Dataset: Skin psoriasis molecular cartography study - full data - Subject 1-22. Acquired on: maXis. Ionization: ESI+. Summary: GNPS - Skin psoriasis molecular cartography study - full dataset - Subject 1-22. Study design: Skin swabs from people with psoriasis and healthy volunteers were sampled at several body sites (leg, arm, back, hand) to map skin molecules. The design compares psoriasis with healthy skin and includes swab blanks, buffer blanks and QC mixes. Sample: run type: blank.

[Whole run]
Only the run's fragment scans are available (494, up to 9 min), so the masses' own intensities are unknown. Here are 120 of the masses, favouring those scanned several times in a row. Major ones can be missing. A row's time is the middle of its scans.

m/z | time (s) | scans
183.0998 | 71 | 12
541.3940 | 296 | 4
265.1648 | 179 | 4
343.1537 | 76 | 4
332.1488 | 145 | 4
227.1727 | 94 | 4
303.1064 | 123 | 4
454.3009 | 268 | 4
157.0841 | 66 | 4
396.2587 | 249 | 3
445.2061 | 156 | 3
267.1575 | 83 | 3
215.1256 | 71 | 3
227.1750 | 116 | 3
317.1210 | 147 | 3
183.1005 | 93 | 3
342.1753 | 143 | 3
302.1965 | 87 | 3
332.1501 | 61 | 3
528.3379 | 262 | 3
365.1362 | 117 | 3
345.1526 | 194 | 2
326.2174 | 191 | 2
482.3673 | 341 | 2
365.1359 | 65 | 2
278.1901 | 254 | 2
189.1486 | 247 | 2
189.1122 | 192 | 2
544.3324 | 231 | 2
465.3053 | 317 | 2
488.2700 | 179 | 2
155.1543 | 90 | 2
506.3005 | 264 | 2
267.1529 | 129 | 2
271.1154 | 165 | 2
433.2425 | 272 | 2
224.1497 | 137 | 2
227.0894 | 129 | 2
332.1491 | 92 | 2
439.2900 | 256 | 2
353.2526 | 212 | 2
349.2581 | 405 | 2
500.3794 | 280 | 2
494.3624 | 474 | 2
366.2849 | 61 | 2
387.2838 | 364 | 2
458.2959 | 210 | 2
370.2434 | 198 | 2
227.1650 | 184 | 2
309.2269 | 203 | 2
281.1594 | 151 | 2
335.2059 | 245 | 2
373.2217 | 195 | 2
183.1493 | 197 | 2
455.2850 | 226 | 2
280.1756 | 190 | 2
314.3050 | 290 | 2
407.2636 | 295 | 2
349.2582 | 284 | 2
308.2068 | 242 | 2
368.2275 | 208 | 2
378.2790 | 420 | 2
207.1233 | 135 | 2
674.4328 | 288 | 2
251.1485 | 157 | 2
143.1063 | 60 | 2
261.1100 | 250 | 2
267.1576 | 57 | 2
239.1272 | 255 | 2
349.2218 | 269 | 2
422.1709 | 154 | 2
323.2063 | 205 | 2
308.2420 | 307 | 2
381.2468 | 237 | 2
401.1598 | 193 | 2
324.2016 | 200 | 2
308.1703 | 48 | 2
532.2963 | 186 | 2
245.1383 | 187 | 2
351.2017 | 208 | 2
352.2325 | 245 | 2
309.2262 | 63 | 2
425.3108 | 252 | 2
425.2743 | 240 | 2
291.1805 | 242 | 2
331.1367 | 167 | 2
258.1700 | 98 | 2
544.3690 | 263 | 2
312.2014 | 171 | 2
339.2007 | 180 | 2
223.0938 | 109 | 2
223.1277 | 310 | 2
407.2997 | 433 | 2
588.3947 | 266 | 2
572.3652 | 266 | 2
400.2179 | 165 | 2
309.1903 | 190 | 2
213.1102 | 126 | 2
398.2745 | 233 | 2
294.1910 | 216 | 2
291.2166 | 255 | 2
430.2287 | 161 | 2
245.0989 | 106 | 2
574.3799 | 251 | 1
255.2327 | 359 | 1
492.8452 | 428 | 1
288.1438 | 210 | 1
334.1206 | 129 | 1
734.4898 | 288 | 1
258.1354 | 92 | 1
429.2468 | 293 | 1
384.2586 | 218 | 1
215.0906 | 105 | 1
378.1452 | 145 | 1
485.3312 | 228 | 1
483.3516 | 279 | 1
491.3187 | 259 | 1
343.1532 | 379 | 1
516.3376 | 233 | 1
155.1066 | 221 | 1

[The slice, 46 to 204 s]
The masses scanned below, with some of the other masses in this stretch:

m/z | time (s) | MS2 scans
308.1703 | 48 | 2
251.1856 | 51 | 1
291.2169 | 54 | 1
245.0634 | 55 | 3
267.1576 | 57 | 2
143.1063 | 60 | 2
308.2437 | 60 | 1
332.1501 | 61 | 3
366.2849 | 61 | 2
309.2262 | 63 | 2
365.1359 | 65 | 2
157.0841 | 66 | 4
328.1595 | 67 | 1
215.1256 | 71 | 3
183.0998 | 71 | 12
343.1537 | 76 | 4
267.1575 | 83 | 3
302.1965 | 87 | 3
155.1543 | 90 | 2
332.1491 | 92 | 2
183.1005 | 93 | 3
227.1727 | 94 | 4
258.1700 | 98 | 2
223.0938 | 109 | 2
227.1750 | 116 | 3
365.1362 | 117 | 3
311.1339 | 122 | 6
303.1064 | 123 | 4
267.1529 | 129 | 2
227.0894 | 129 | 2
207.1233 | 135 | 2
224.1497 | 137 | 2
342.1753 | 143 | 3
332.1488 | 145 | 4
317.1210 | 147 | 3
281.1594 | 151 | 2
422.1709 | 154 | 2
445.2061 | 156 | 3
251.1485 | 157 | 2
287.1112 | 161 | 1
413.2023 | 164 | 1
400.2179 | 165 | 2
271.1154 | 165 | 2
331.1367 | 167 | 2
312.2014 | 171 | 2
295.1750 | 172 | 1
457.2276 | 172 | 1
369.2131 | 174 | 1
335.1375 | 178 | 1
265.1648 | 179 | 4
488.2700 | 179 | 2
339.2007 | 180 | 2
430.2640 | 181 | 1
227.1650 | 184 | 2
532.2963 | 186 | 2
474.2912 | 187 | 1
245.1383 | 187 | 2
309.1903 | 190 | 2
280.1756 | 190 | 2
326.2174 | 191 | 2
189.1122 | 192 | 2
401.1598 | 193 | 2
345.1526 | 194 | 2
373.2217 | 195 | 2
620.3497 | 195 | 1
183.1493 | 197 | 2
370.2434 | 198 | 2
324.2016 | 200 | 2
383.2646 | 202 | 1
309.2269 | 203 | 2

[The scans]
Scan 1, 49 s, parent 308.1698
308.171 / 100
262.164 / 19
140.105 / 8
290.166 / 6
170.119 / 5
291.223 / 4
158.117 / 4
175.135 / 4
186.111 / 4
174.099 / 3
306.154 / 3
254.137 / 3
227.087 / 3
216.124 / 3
Composition C13H26NO7+; not identified further. This scan alone may not settle the call.

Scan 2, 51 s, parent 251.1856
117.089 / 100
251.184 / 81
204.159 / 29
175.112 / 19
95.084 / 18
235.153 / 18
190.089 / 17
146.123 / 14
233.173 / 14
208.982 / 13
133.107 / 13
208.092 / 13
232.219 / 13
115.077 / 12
Formula candidates: C13H23N4O+, score 0.17.

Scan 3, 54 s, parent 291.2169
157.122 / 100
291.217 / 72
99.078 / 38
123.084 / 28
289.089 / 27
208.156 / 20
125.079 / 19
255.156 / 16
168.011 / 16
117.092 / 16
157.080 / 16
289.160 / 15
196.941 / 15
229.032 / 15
Best ion formula, uncertain: C15H31O5+.

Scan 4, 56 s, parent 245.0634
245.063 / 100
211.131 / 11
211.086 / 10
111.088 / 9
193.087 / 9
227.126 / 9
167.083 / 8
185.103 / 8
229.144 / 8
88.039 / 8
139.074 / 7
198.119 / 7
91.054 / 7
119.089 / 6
Small ions: 91.054 C7H7+, 88.039 C3H6NO2+. Possible markers: 91.054 (benzyl or tropylium).

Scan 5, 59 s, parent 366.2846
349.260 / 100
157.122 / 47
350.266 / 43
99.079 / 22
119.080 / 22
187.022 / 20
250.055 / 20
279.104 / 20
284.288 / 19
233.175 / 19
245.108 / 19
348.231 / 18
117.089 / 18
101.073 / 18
Neutral losses: NH3 to 349.260. Formula candidates: C18H40NO6+, score 0.58. If C18H40NO6+: peaks explained: 349.260 C18H37O6+, 233.175 C12H25O4+, 157.122 C9H17O2+.

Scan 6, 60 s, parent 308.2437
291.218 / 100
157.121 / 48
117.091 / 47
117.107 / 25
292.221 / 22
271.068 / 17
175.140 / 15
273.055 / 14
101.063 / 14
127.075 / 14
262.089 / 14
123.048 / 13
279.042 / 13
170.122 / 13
Best ion formula, uncertain: C15H34NO5+. Some main peaks are unassigned, so the spectrum may be mixed.

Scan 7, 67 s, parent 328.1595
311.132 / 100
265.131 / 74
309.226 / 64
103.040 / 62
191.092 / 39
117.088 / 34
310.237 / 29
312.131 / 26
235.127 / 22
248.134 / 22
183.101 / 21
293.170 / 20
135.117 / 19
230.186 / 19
Neutral losses: NH3 to 311.132. Small ions: 135.117 C10H15+.

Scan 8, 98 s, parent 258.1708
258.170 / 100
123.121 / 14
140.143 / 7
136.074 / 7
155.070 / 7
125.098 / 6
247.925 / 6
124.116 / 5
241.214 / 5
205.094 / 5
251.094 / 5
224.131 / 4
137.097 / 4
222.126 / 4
Small ions: 140.143 C9H18N+.

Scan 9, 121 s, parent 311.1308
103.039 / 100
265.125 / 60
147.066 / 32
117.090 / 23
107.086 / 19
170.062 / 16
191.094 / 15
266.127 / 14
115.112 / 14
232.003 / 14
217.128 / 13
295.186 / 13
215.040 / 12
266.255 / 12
Neutral losses: CH2O2 to 265.125. Small ions: 107.086 C8H11+, 103.039 C4H7O3+.

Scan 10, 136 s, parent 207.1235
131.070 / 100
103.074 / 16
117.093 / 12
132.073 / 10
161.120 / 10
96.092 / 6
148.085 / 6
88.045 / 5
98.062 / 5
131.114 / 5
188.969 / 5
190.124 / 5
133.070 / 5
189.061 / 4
Best ion formula, uncertain: C9H19O5+. This ion alone may not settle the call.
Peaks: m/z 103.074 C5H11O2+; m/z 131.070 C6H11O3+

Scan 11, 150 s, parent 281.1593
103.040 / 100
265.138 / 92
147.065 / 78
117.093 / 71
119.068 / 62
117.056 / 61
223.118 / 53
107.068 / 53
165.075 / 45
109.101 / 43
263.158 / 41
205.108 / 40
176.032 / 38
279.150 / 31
Composition C12H25O7+; not identified further. This scan alone may not settle the call. Some main peaks are unassigned, so the spectrum may be mixed.

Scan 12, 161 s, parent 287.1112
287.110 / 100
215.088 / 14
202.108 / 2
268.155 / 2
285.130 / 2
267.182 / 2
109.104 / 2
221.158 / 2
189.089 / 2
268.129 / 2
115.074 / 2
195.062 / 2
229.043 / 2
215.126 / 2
Not annotated.

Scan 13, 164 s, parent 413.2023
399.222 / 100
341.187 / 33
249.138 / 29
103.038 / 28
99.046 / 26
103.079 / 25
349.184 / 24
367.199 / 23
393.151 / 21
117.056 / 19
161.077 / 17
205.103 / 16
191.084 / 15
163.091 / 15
Best ion formula, uncertain: C17H33O11+. This ion alone may not settle the call. Some main peaks are unassigned, so the spectrum may be mixed.

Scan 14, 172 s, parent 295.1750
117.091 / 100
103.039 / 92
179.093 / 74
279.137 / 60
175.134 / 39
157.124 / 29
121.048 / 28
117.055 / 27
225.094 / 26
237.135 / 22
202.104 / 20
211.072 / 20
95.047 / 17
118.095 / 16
Small ions: 103.039 C4H7O3+.

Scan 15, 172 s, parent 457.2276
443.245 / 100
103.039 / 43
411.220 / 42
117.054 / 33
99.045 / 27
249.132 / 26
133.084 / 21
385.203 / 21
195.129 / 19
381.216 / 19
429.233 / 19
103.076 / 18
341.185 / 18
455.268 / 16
Neutral losses: CO to 429.233, CH2O2 to 411.220. Small ions: 117.054 C5H9O3+, 103.039 C4H7O3+, 99.045 C5H7O2+.

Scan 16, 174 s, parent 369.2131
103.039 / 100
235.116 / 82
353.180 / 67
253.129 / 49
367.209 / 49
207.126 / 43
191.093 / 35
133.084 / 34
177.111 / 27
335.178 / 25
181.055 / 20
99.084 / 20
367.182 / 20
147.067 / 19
Small ions: 103.039 C4H7O3+.

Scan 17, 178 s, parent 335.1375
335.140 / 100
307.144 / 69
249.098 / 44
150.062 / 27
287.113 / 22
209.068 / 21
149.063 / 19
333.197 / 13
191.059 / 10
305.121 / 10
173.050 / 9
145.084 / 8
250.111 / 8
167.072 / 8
Neutral losses: CO to 307.144.

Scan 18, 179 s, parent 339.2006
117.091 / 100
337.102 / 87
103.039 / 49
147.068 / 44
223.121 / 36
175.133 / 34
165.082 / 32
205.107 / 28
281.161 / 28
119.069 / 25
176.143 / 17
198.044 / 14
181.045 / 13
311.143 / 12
Ion C15H31O8+, likely [M+H]+ of C15H30O8; structure open. This scan alone may not settle the call.
Peaks: m/z 103.039 C4H7O3+; m/z 117.091 C6H13O2+; m/z 119.069 C5H11O3+; m/z 205.107 C9H17O5+; m/z 281.161 C12H25O7+

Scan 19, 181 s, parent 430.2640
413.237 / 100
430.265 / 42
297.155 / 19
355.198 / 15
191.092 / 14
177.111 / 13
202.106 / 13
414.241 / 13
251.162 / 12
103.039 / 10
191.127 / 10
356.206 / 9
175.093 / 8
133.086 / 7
Neutral losses: NH3 to 413.237. Small ions: 103.039 C4H7O3+.

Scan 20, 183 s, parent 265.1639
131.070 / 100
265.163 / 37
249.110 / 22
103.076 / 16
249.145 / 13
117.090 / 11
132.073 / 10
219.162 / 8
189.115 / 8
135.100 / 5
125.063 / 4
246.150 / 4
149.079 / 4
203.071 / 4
Ion C12H25O6+, likely [M+H]+ of C12H24O6; structure open. This scan alone may not settle the call.
Peaks: m/z 103.076 C5H11O2+; m/z 131.070 C6H11O3+; m/z 265.163 C12H25O6+ (precursor)
Structure candidates for C12H24O6 [M+H]+, most likely first: 0.34 18-Crown-6, C1COCCOCCOCCOCCOCCO1; 0.03 2-[2-(2-hydroxypropoxy)propoxy]propyl 2-hydroxypropanoate, CC(O)COC(C)COC(C)COC(=O)C(C)O; 0.63 something else

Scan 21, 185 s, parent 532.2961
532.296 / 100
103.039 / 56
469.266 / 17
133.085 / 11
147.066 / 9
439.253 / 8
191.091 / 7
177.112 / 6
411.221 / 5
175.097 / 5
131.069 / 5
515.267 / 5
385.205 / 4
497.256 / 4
Best ion formula, uncertain: C22H46NO13+. This spectrum alone may not be enough to confirm it.
Peaks: m/z 103.039 C4H7O3+; m/z 131.069 C6H11O3+; m/z 133.085 C6H13O3+; m/z 147.066 C6H11O4+; m/z 175.097 C8H15O4+; m/z 177.112 C8H17O4+; m/z 191.091 C8H15O5+; m/z 385.205 C16H33O10+; m/z 411.221 C18H35O10+; m/z 439.253 C20H39O10+; m/z 469.266 C21H41O11+; m/z 497.256 C22H41O12+; m/z 515.267 C22H43O13+; m/z 532.296 C22H46NO13+ (precursor)
Structure candidates for C22H42O13 [M+NH4]+, most likely first: 0.07 O=C(O)CCC(=O)OCCOCCOCCOCCOCCOCCOCCOCCOCCO (in silico); 0.05 O=C(O)CCOCCOCCOCCOCCOCCOCCOCCOCCOCCC(=O)O; 0.88 something else

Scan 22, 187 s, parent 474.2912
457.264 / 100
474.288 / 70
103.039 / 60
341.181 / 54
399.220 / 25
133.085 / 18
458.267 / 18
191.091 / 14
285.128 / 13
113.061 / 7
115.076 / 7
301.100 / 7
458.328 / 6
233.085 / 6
Neutral losses: NH3 to 457.264. Small ions: 103.039 C4H7O3+.

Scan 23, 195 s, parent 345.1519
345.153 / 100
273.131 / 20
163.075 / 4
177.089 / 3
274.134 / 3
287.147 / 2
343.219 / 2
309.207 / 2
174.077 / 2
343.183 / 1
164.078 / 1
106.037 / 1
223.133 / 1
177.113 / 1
Ion C14H26NaO8+, likely [M+Na]+ of C14H26O8; structure open. This scan alone may not settle the call.
Peaks: m/z 163.075 C10H11O2+; m/z 177.089 C9H14NaO2+; m/z 223.133 C13H19O3+; m/z 273.131 C11H22NaO6+; m/z 345.153 C14H26NaO8+ (precursor)

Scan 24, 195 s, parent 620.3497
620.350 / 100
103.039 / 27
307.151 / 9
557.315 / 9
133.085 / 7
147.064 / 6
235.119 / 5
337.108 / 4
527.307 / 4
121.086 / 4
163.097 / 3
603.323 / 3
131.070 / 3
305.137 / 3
Neutral losses: NH3 to 603.323. Small ions: 121.086 C5H13O3+, 103.039 C4H7O3+.

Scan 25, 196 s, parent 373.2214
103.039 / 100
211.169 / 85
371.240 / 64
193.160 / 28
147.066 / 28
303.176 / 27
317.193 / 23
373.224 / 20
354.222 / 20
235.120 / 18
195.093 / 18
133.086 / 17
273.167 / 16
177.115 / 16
Best ion formula, uncertain: C19H33O7+.
Peaks: m/z 103.039 C4H7O3+; m/z 133.086 C6H13O3+; m/z 147.066 C6H11O4+; m/z 193.160 C13H21O+; m/z 211.169 C13H23O2+; m/z 317.193 C16H29O6+; m/z 373.224 C19H33O7+ (precursor)

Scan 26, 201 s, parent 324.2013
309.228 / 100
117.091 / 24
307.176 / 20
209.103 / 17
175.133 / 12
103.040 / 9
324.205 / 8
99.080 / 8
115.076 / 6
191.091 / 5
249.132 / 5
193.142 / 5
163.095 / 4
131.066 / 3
Composition C14H30NO7+; not identified further. This scan alone may not settle the call. Some main peaks are unassigned, so the spectrum may be mixed.

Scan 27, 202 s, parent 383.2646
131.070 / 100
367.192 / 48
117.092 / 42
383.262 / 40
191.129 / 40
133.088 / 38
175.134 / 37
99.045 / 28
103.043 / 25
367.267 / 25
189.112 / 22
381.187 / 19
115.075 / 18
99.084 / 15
Small ions: 117.092 C6H13O2+.

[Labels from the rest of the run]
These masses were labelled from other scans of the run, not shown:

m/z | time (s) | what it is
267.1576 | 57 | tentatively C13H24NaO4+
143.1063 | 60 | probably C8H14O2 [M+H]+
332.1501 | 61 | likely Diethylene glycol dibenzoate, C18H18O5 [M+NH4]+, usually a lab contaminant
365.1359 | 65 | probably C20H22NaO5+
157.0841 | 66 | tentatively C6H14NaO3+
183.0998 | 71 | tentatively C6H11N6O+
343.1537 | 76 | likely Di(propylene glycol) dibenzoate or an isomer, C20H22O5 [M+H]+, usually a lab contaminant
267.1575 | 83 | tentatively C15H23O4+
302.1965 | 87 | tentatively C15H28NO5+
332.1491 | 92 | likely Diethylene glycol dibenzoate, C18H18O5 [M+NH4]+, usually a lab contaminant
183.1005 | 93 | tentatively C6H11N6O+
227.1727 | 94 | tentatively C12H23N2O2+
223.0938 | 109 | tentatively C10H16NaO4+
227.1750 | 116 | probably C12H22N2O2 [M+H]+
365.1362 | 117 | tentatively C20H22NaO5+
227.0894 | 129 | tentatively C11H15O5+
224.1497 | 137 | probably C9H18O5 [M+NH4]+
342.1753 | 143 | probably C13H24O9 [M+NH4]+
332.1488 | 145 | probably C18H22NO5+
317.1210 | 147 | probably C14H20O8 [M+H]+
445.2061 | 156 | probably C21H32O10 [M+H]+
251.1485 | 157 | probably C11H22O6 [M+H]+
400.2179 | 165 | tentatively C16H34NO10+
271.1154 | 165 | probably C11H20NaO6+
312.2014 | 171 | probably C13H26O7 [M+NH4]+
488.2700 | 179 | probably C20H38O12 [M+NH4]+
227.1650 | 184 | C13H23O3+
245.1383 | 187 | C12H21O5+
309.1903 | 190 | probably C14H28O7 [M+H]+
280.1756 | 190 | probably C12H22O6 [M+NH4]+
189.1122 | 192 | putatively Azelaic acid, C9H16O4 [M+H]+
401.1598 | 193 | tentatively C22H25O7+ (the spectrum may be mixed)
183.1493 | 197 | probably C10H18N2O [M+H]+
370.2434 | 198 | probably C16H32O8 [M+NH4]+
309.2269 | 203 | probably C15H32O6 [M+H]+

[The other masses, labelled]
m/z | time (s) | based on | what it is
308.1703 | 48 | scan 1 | probably C13H26NO7+
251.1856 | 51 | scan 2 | not assigned
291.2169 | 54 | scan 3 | tentatively C15H31O5+
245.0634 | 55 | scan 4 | not assigned
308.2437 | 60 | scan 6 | tentatively C15H34NO5+ (the spectrum may be mixed)
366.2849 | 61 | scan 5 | not assigned
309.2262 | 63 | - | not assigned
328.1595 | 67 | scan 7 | not assigned
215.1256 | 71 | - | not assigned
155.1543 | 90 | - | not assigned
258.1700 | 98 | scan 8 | not assigned
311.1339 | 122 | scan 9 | not assigned
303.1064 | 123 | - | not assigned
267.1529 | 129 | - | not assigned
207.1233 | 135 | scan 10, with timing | probably [M+H]+ of the molecule that gives 224.1497 (C9H18O5)
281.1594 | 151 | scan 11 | probably C12H25O7+ (the spectrum may be mixed)
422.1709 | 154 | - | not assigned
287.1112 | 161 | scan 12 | not assigned
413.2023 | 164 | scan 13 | tentatively C17H33O11+ (the spectrum may be mixed)
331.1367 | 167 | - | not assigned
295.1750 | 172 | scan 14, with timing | probably [M+H]+ of the molecule that gives 312.2014 (C13H26O7)
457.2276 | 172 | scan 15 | not assigned
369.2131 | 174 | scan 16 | not assigned
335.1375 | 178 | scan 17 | not assigned
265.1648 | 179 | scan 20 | probably C12H24O6 [M+H]+
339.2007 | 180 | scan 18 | probably C15H30O8 [M+H]+
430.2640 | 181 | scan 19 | not assigned
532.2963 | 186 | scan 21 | tentatively C22H46NO13+
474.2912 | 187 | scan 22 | not assigned
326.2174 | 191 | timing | probably [M+NH4]+ of the molecule that gives 309.1903 (C14H28O7)
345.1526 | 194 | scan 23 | probably C14H26O8 [M+Na]+
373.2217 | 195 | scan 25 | tentatively C19H33O7+
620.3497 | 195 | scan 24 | not assigned
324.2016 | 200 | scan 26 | probably C14H30NO7+ (the spectrum may be mixed)
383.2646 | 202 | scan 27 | not assigned

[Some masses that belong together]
- At 137 s, 2 masses probably come from one molecule, C9H18O5: 224.1497 [M+NH4]+ and 207.1233 [M+H]+.
- At 171 s, 2 masses probably come from one molecule, C13H26O7: 312.2014 [M+NH4]+ and 295.1750 [M+H]+.
- At 190 s, 2 masses probably come from one molecule, C14H28O7: 309.1903 [M+H]+ and 326.2174 [M+NH4]+.